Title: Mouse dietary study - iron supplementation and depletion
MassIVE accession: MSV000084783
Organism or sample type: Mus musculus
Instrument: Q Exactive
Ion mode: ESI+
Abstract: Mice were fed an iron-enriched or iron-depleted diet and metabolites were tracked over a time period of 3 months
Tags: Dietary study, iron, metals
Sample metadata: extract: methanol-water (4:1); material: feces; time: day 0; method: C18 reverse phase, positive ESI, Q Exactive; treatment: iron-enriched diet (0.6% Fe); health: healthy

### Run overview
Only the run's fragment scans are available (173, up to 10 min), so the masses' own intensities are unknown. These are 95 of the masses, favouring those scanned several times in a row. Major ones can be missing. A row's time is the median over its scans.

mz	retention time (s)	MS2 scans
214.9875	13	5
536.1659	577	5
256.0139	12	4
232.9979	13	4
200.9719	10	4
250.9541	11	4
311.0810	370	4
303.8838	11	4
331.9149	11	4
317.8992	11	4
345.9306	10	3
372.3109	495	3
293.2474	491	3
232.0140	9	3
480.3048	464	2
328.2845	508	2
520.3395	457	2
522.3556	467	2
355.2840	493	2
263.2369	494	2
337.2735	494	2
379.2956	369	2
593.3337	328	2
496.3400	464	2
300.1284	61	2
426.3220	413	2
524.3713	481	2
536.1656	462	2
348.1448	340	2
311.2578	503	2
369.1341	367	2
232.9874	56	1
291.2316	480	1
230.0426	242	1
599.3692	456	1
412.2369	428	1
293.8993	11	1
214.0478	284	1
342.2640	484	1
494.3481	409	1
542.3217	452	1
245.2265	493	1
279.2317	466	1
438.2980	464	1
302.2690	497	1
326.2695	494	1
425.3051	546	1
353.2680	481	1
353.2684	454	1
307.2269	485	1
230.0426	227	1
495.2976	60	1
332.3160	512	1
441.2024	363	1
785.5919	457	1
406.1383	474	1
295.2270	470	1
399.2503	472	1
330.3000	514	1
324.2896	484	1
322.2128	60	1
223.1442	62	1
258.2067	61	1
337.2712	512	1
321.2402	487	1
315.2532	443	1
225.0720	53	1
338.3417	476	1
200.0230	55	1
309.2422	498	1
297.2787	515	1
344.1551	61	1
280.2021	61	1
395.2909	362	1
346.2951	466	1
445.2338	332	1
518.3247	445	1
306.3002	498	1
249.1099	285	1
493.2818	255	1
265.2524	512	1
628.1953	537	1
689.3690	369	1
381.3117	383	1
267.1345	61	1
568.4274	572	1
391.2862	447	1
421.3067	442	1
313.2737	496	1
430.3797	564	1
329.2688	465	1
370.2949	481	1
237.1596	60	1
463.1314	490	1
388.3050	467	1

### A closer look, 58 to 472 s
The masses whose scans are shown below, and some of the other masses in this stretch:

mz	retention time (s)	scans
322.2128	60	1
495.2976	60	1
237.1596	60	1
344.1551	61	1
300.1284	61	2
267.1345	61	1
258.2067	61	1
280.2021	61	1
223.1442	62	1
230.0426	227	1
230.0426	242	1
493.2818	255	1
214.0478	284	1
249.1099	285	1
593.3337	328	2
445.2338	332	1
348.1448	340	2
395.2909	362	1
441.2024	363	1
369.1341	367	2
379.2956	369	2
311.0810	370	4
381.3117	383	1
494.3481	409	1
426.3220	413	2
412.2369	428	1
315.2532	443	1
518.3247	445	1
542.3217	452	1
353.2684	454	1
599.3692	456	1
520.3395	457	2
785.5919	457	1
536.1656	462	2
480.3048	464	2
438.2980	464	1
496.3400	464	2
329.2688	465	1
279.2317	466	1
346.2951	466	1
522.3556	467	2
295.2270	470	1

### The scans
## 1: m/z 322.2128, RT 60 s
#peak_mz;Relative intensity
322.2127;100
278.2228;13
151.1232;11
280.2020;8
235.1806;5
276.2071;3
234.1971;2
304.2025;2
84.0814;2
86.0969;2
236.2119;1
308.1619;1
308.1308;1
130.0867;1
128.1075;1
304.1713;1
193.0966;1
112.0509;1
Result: Best ion formula, uncertain: C17H28N3O3+.
Assigned peaks: 84.0814: C5H10N+ | 86.0969: C5H12N+ | 112.0509: C4H6N3O+ | 128.1075: C7H14NO+ | 130.0867: C6H12NO2+ | 151.1232: C9H15N2+ | 234.1971: C14H24N3+ loss of C3H4O3 | 235.1806: C14H23N2O+ loss of C3H5NO2 | 236.2119: C14H26N3+ loss of C3H2O3 | 276.2071: C16H26N3O+ loss of CH2O2 | 278.2228: C16H28N3O+ loss of CO2 | 280.2020: C15H26N3O2+ loss of C2H2O | 304.2025: C17H26N3O2+ loss of H2O | 322.2127: C17H28N3O3+ precursor
Ranked candidates for C17H27N3O3 [M+H]+: CC(=O)NC(CCCCNCCCCc1cccnc1)C(=O)O (in silico) (16%) | not listed (84%)

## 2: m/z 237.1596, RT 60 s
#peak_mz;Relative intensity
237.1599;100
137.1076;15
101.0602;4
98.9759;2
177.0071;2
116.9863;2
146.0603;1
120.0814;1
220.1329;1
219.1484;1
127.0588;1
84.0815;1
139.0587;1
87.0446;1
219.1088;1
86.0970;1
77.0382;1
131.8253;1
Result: Ion formula C13H21N2O2+; adduct and structure open.
Assigned peaks: 77.0382: C6H5+ | 84.0815: C5H10N+ | 86.0970: C5H12N+ | 87.0446: C4H7O2+ | 101.0602: C5H9O2+ | 120.0814: C8H10N+ | 137.1076: C8H13N2+ | 220.1329: C13H18NO2+ loss of NH3 | 237.1599: C13H21N2O2+ precursor

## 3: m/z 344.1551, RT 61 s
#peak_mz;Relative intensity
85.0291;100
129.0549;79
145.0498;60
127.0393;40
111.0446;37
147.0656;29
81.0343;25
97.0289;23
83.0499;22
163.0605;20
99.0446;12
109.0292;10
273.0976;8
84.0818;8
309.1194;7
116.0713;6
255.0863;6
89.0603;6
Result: Ion C12H26NO10+, likely [M+NH4]+ of C12H22O10; structure open.
Assigned peaks: 81.0343: C5H5O+ | 83.0499: C5H7O+ | 85.0291: C4H5O2+ | 89.0603: C4H9O2+ | 97.0289: C5H5O2+ | 99.0446: C5H7O2+ | 109.0292: C6H5O2+ | 111.0446: C6H7O2+ | 127.0393: C6H7O3+ | 129.0549: C6H9O3+ | 145.0498: C6H9O4+ | 147.0656: C6H11O4+ | 163.0605: C6H11O5+ | 255.0863: C12H15O6+ | 273.0976: C12H17O7+ | 309.1194: C12H21O9+ loss of H2O + NH3

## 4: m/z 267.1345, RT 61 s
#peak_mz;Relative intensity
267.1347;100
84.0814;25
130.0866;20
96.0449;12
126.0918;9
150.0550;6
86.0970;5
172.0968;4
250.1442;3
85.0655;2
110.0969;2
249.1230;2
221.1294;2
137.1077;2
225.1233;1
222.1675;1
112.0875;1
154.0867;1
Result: Ion formula C13H19N2O4+; adduct and structure open. Class: Carboxylic acids and derivatives.
Assigned peaks: 84.0814: C5H10N+ | 85.0655: C5H9O+ | 86.0970: C5H12N+ | 96.0449: C5H6NO+ | 110.0969: C7H12N+ | 126.0918: C7H12NO+ | 130.0866: C6H12NO2+ | 137.1077: C8H13N2+ | 150.0550: C8H8NO2+ | 154.0867: C8H12NO2+ | 172.0968: C8H14NO3+ loss of C5H5NO | 221.1294: C12H17N2O2+ loss of CH2O2 | 225.1233: C11H17N2O3+ loss of C2H2O | 249.1230: C13H17N2O3+ loss of H2O | 267.1347: C13H19N2O4+ precursor
Ranked candidates for C13H18N2O4 [M+H]+: CC(=O)NC(CCCCn1ccc(=O)cc1)C(=O)O (in silico) (12%) | CC(=O)NC(CCCC[n+]1cccc(O)c1)C(=O)[O-] (in silico) (3%) | not listed (85%)

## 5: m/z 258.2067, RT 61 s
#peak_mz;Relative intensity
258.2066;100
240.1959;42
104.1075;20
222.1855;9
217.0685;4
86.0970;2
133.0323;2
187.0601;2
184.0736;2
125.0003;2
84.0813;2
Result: Ion formula C14H28NO3+; adduct and structure open.
Assigned peaks: 84.0813: C5H10N+ | 86.0970: C5H12N+ | 104.1075: C5H14NO+ | 222.1855: C14H24NO+ loss of 2 H2O | 240.1959: C14H26NO2+ loss of H2O | 258.2066: C14H28NO3+ precursor
Ranked candidates for C14H27NO3 [M+H]+: CC1NC(CCCCCCCC(=O)O)CCC1O (13%) | not listed (87%)

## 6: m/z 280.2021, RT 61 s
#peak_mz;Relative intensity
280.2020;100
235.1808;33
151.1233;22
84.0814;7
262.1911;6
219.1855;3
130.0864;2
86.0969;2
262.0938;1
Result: Ion formula C15H26N3O2+; adduct and structure open. Class: Carboxylic acids and derivatives.
Assigned peaks: 84.0814: C5H10N+ | 86.0969: C5H12N+ | 130.0864: C6H12NO2+ | 151.1233: C9H15N2+ | 219.1855: C14H23N2+ loss of CH3NO2 | 235.1808: C14H23N2O+ loss of CH3NO | 262.1911: C15H24N3O+ loss of H2O | 280.2020: C15H26N3O2+ precursor

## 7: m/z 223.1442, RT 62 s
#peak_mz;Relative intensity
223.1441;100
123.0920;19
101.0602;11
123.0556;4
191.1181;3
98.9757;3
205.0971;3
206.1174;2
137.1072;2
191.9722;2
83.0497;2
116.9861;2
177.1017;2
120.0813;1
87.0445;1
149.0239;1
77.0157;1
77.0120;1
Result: Ion formula C12H19N2O2+; adduct and structure open.
Assigned peaks: 83.0497: C5H7O+ | 87.0445: C4H7O2+ | 101.0602: C5H9O2+ | 120.0813: C8H10N+ | 123.0556: C6H7N2O+ | 123.0920: C7H11N2+ | 137.1072: C8H13N2+ loss of C4H6O2 | 177.1017: C10H13N2O+ loss of C2H6O | 191.1181: C11H15N2O+ loss of CH4O | 206.1174: C12H16NO2+ loss of NH3 | 223.1441: C12H19N2O2+ precursor

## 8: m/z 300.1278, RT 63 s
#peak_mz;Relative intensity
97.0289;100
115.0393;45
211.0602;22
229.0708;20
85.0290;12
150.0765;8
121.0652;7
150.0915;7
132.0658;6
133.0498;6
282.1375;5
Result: Ion C10H22NO9+, likely [M+NH4]+ of C10H18O9; structure open. Class: Organooxygen compounds.
Assigned peaks: 85.0290: C4H5O2+ | 97.0289: C5H5O2+ | 115.0393: C5H7O3+ | 121.0652: C8H9O+ | 133.0498: C5H9O4+ | 150.0765: C5H12NO4+ | 150.0915: C9H12NO+ | 211.0602: C10H11O5+ | 229.0708: C10H13O6+
Ranked candidates for C10H18O9 [M+NH4]+: Arabinopyranobiose, OC1COC(OC2C(O)COC(O)C2O)C(O)C1O (6%) | 2-O-b-Xylopyranosyl-arabinose, OC1COC(OC2C(O)OCC(O)C2O)C(O)C1O (5%) | not listed (89%)

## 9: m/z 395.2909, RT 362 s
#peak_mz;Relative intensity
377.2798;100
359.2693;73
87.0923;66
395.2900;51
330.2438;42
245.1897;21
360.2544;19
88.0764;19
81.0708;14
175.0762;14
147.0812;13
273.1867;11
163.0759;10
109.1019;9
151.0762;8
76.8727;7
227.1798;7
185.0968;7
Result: Ion C22H39N2O4+, likely [M+H]+ of C22H38N2O4; structure open.
Assigned peaks: 81.0708: C6H9+ | 87.0923: C4H11N2+ | 88.0764: C4H10NO+ | 109.1019: C8H13+ | 147.0812: C10H11O+ | 151.0762: C9H11O2+ | 163.0759: C10H11O2+ | 175.0762: C11H11O2+ | 185.0968: C13H13O+ | 245.1897: C17H25O+ | 330.2438: C21H32NO2+ | 359.2693: C22H35N2O2+ loss of 2 H2O | 360.2544: C22H34NO3+ loss of H2O + NH3 | 377.2798: C22H37N2O3+ loss of H2O | 395.2900: C22H39N2O4+ precursor

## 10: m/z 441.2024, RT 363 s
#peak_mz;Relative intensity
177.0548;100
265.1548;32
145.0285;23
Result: Tentative: Diferuloyl putrescine (C24H28N2O6, [M+H]+), COc1cc(C=CC(=O)NCCCCNC(=O)C=Cc2ccc(O)c(OC)c2)ccc1O, or a close isomer. Belongs to Benzenoids / Phenols.
Assigned peaks: 145.0285: C9H5O2+ | 177.0548: C10H9O3+ | 265.1548: C14H21N2O3+

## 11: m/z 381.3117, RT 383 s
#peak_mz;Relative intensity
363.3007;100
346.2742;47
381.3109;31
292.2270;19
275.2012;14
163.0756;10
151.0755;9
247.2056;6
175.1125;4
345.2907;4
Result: Ion formula C22H41N2O3+; adduct and structure open.
Assigned peaks: 151.0755: C9H11O2+ | 163.0756: C10H11O2+ | 175.1125: C12H15O+ | 247.2056: C17H27O+ | 292.2270: C18H30NO2+ loss of C4H11NO | 345.2907: C22H37N2O+ loss of 2 H2O | 346.2742: C22H36NO2+ loss of H2O + NH3 | 363.3007: C22H39N2O2+ loss of H2O | 381.3109: C22H41N2O3+ precursor

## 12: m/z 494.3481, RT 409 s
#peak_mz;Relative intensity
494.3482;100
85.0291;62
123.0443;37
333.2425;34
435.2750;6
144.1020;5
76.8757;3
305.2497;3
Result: [M+H]+ of CAR 21:4;O2, C28H47NO6 (rule-based lipid annotation).
Assigned peaks: 85.0291: C4H5O2+ | 123.0443: C7H7O2+ | 144.1020: C7H14NO2+ | 305.2497: C20H33O2+ | 333.2425: C21H33O3+ | 435.2750: C25H39O6+ loss of C3H9N | 494.3482: C28H48NO6+ precursor

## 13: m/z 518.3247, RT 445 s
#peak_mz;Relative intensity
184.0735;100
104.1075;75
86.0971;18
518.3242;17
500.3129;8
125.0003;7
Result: lysophosphatidylcholine; LPC 18:3; C26H48NO7P; [M+H]+.
Assigned peaks: 86.0971: C5H12N+ | 104.1075: C5H14NO+ | 125.0003: C2H6O4P+ | 184.0735: C5H15NO4P+ | 500.3129: C26H47NO6P+ loss of H2O | 518.3242: C26H49NO7P+ precursor

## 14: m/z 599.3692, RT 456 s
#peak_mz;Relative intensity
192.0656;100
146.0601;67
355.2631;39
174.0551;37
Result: Ion C34H51N2O7+, likely [M+NH4]+ of C34H47NO7; structure open. Class: Steroids and steroid derivatives.
Assigned peaks: 146.0601: C9H8NO+ | 174.0551: C10H8NO2+ | 192.0656: C10H10NO3+ | 355.2631: C24H35O2+
Ranked candidates for C34H47NO7 [M+NH4]+: CC(CCC(=O)O)C1CCC2C3C(O)CC4CC(OC(=O)CC5C(=O)Nc6ccccc65)CCC4(C)C3CC(O)C12C (in silico) (15%) | not listed (85%)

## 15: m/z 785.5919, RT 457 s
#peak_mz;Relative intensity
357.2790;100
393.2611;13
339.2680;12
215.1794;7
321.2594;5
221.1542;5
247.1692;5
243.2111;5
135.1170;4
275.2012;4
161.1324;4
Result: Ion formula C48H81O8+; adduct and structure open. Class: Steroids and steroid derivatives.
Assigned peaks: 135.1170: C10H15+ | 161.1324: C12H17+ | 215.1794: C16H23+ | 221.1542: C14H21O2+ | 243.2111: C18H27+ | 247.1692: C16H23O2+ | 275.2012: C18H27O2+ | 321.2594: C24H33+ | 339.2680: C24H35O+ | 357.2790: C24H37O2+

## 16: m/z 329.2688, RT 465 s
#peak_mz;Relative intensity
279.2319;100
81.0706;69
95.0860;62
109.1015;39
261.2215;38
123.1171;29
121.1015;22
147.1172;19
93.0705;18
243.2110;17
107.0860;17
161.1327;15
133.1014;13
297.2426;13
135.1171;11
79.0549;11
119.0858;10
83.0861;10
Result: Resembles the [M+H]+ spectrum of 8-hydroxy-8-(3-octyloxiran-2-yl)octanoic acid (CCCCCCCCC1OC1C(O)CCCCCCC(=O)O, m/z 315.2530); the precursor differs by +CH2. Formula C19H36O4, [M+H]+. Suggests one more CH2 (methylated form or homolog). The formula is firmer than the structure.
Assigned peaks: 79.0549: C6H7+ | 81.0706: C6H9+ | 83.0861: C6H11+ | 93.0705: C7H9+ | 95.0860: C7H11+ | 107.0860: C8H11+ | 109.1015: C8H13+ | 119.0858: C9H11+ | 121.1015: C9H13+ | 123.1171: C9H15+ | 133.1014: C10H13+ | 135.1171: C10H15+ | 147.1172: C11H15+ | 161.1327: C12H17+ | 243.2110: C18H27+ | 261.2215: C18H29O+ | 279.2319: C18H31O2+

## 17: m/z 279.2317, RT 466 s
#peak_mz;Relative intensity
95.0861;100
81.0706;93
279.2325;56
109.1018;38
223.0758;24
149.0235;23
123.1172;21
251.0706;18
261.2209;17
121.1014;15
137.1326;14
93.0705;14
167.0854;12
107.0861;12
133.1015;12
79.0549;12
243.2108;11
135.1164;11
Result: Ion formula C18H31O2+; adduct and structure open.
Assigned peaks: 79.0549: C6H7+ | 81.0706: C6H9+ | 93.0705: C7H9+ | 95.0861: C7H11+ | 107.0861: C8H11+ | 109.1018: C8H13+ | 121.1014: C9H13+ | 123.1172: C9H15+ | 133.1015: C10H13+ | 135.1164: C10H15+ | 137.1326: C10H17+ | 243.2108: C18H27+ loss of 2 H2O | 261.2209: C18H29O+ loss of H2O | 279.2325: C18H31O2+ precursor

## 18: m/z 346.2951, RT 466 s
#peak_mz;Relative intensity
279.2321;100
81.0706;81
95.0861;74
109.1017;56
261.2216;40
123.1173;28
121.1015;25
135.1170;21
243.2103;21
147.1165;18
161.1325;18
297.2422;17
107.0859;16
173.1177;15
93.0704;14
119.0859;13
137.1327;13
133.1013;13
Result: Appears at about the same time as scan 16, and the two masses fit one molecule, C19H36O4, as [M+H]+ there and [M+NH4]+ here. So this ion is probably C19H40NO4+.
Assigned peaks: 81.0706: C6H9+ | 93.0704: C7H9+ | 95.0861: C7H11+ | 107.0859: C8H11+ | 109.1017: C8H13+ | 119.0859: C9H11+ | 121.1015: C9H13+ | 123.1173: C9H15+ | 133.1013: C10H13+ | 135.1170: C10H15+ | 137.1327: C10H17+ | 147.1165: C11H15+ | 161.1325: C12H17+ | 173.1177: C9H17O3+ | 243.2103: C18H27+ | 261.2216: C18H29O+ | 279.2321: C18H31O2+ | 297.2422: C18H33O3+

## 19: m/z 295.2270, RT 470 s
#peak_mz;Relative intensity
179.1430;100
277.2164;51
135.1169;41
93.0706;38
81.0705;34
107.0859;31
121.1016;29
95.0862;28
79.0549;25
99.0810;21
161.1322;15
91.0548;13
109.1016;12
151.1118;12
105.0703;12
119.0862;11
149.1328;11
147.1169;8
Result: FA 18:3;O, C18H30O3, [M+H]+ (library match). The places of the oxygens and of any double bond are not determined. Belongs to fatty acid.
Assigned peaks: 79.0549: C6H7+ | 81.0705: C6H9+ | 91.0548: C7H7+ | 93.0706: C7H9+ | 95.0862: C7H11+ | 99.0810: C6H11O+ | 105.0703: C8H9+ | 107.0859: C8H11+ | 109.1016: C8H13+ | 119.0862: C9H11+ | 121.1016: C9H13+ | 135.1169: C10H15+ | 147.1169: C11H15+ | 149.1328: C11H17+ | 151.1118: C10H15O+ | 161.1322: C12H17+ | 179.1430: C12H19O+ | 277.2164: C18H29O2+ loss of H2O

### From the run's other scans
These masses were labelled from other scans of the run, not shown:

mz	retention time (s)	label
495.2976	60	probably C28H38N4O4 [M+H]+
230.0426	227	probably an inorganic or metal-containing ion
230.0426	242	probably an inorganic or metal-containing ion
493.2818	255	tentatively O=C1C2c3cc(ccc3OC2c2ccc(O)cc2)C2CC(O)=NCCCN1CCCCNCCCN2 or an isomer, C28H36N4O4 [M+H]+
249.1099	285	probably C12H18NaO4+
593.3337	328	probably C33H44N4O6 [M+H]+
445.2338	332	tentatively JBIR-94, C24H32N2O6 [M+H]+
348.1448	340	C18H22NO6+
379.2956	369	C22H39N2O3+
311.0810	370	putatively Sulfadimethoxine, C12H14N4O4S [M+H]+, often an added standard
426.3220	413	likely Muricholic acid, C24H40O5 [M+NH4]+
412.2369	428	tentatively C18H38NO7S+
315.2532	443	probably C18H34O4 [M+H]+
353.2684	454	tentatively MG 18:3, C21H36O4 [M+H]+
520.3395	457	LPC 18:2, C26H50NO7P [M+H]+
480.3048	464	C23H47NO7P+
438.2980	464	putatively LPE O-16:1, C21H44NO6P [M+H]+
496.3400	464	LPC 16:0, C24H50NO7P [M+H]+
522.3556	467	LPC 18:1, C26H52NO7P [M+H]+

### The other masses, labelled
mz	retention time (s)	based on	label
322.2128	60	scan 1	tentatively C17H28N3O3+
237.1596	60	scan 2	C13H21N2O2+
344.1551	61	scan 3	probably C12H22O10 [M+NH4]+
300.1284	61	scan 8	probably C10H18O9 [M+NH4]+
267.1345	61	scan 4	C13H19N2O4+
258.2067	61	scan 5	C14H28NO3+
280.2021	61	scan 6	C15H26N3O2+
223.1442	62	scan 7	C12H19N2O2+
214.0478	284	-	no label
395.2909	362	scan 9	probably C22H38N2O4 [M+H]+
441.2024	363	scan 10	tentatively Diferuloyl putrescine or an isomer, C24H28N2O6 [M+H]+
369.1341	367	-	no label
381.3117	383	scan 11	C22H41N2O3+
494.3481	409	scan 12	CAR 21:4;O2, C28H47NO6 [M+H]+
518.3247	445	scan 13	LPC 18:3, C26H48NO7P [M+H]+
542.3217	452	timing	probably [M+Na]+ of the molecule that gives 520.3395 (LPC 18:2)
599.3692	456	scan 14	probably C34H47NO7 [M+NH4]+
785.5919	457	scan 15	C48H81O8+
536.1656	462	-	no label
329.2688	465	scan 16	probably C19H36O4 [M+H]+
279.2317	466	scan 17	C18H31O2+
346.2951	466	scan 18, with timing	probably [M+NH4]+ of the molecule that gives 329.2688 (C19H36O4)
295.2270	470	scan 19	putatively FA 18:3;O, C18H30O3 [M+H]+

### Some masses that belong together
- At 457 s, 2 masses probably come from one molecule, LPC 18:2 (C26H50NO7P): 520.3395 [M+H]+ and 542.3217 [M+Na]+.
- At 465 s, 2 masses probably come from one molecule, C19H36O4: 329.2688 [M+H]+ and 346.2951 [M+NH4]+.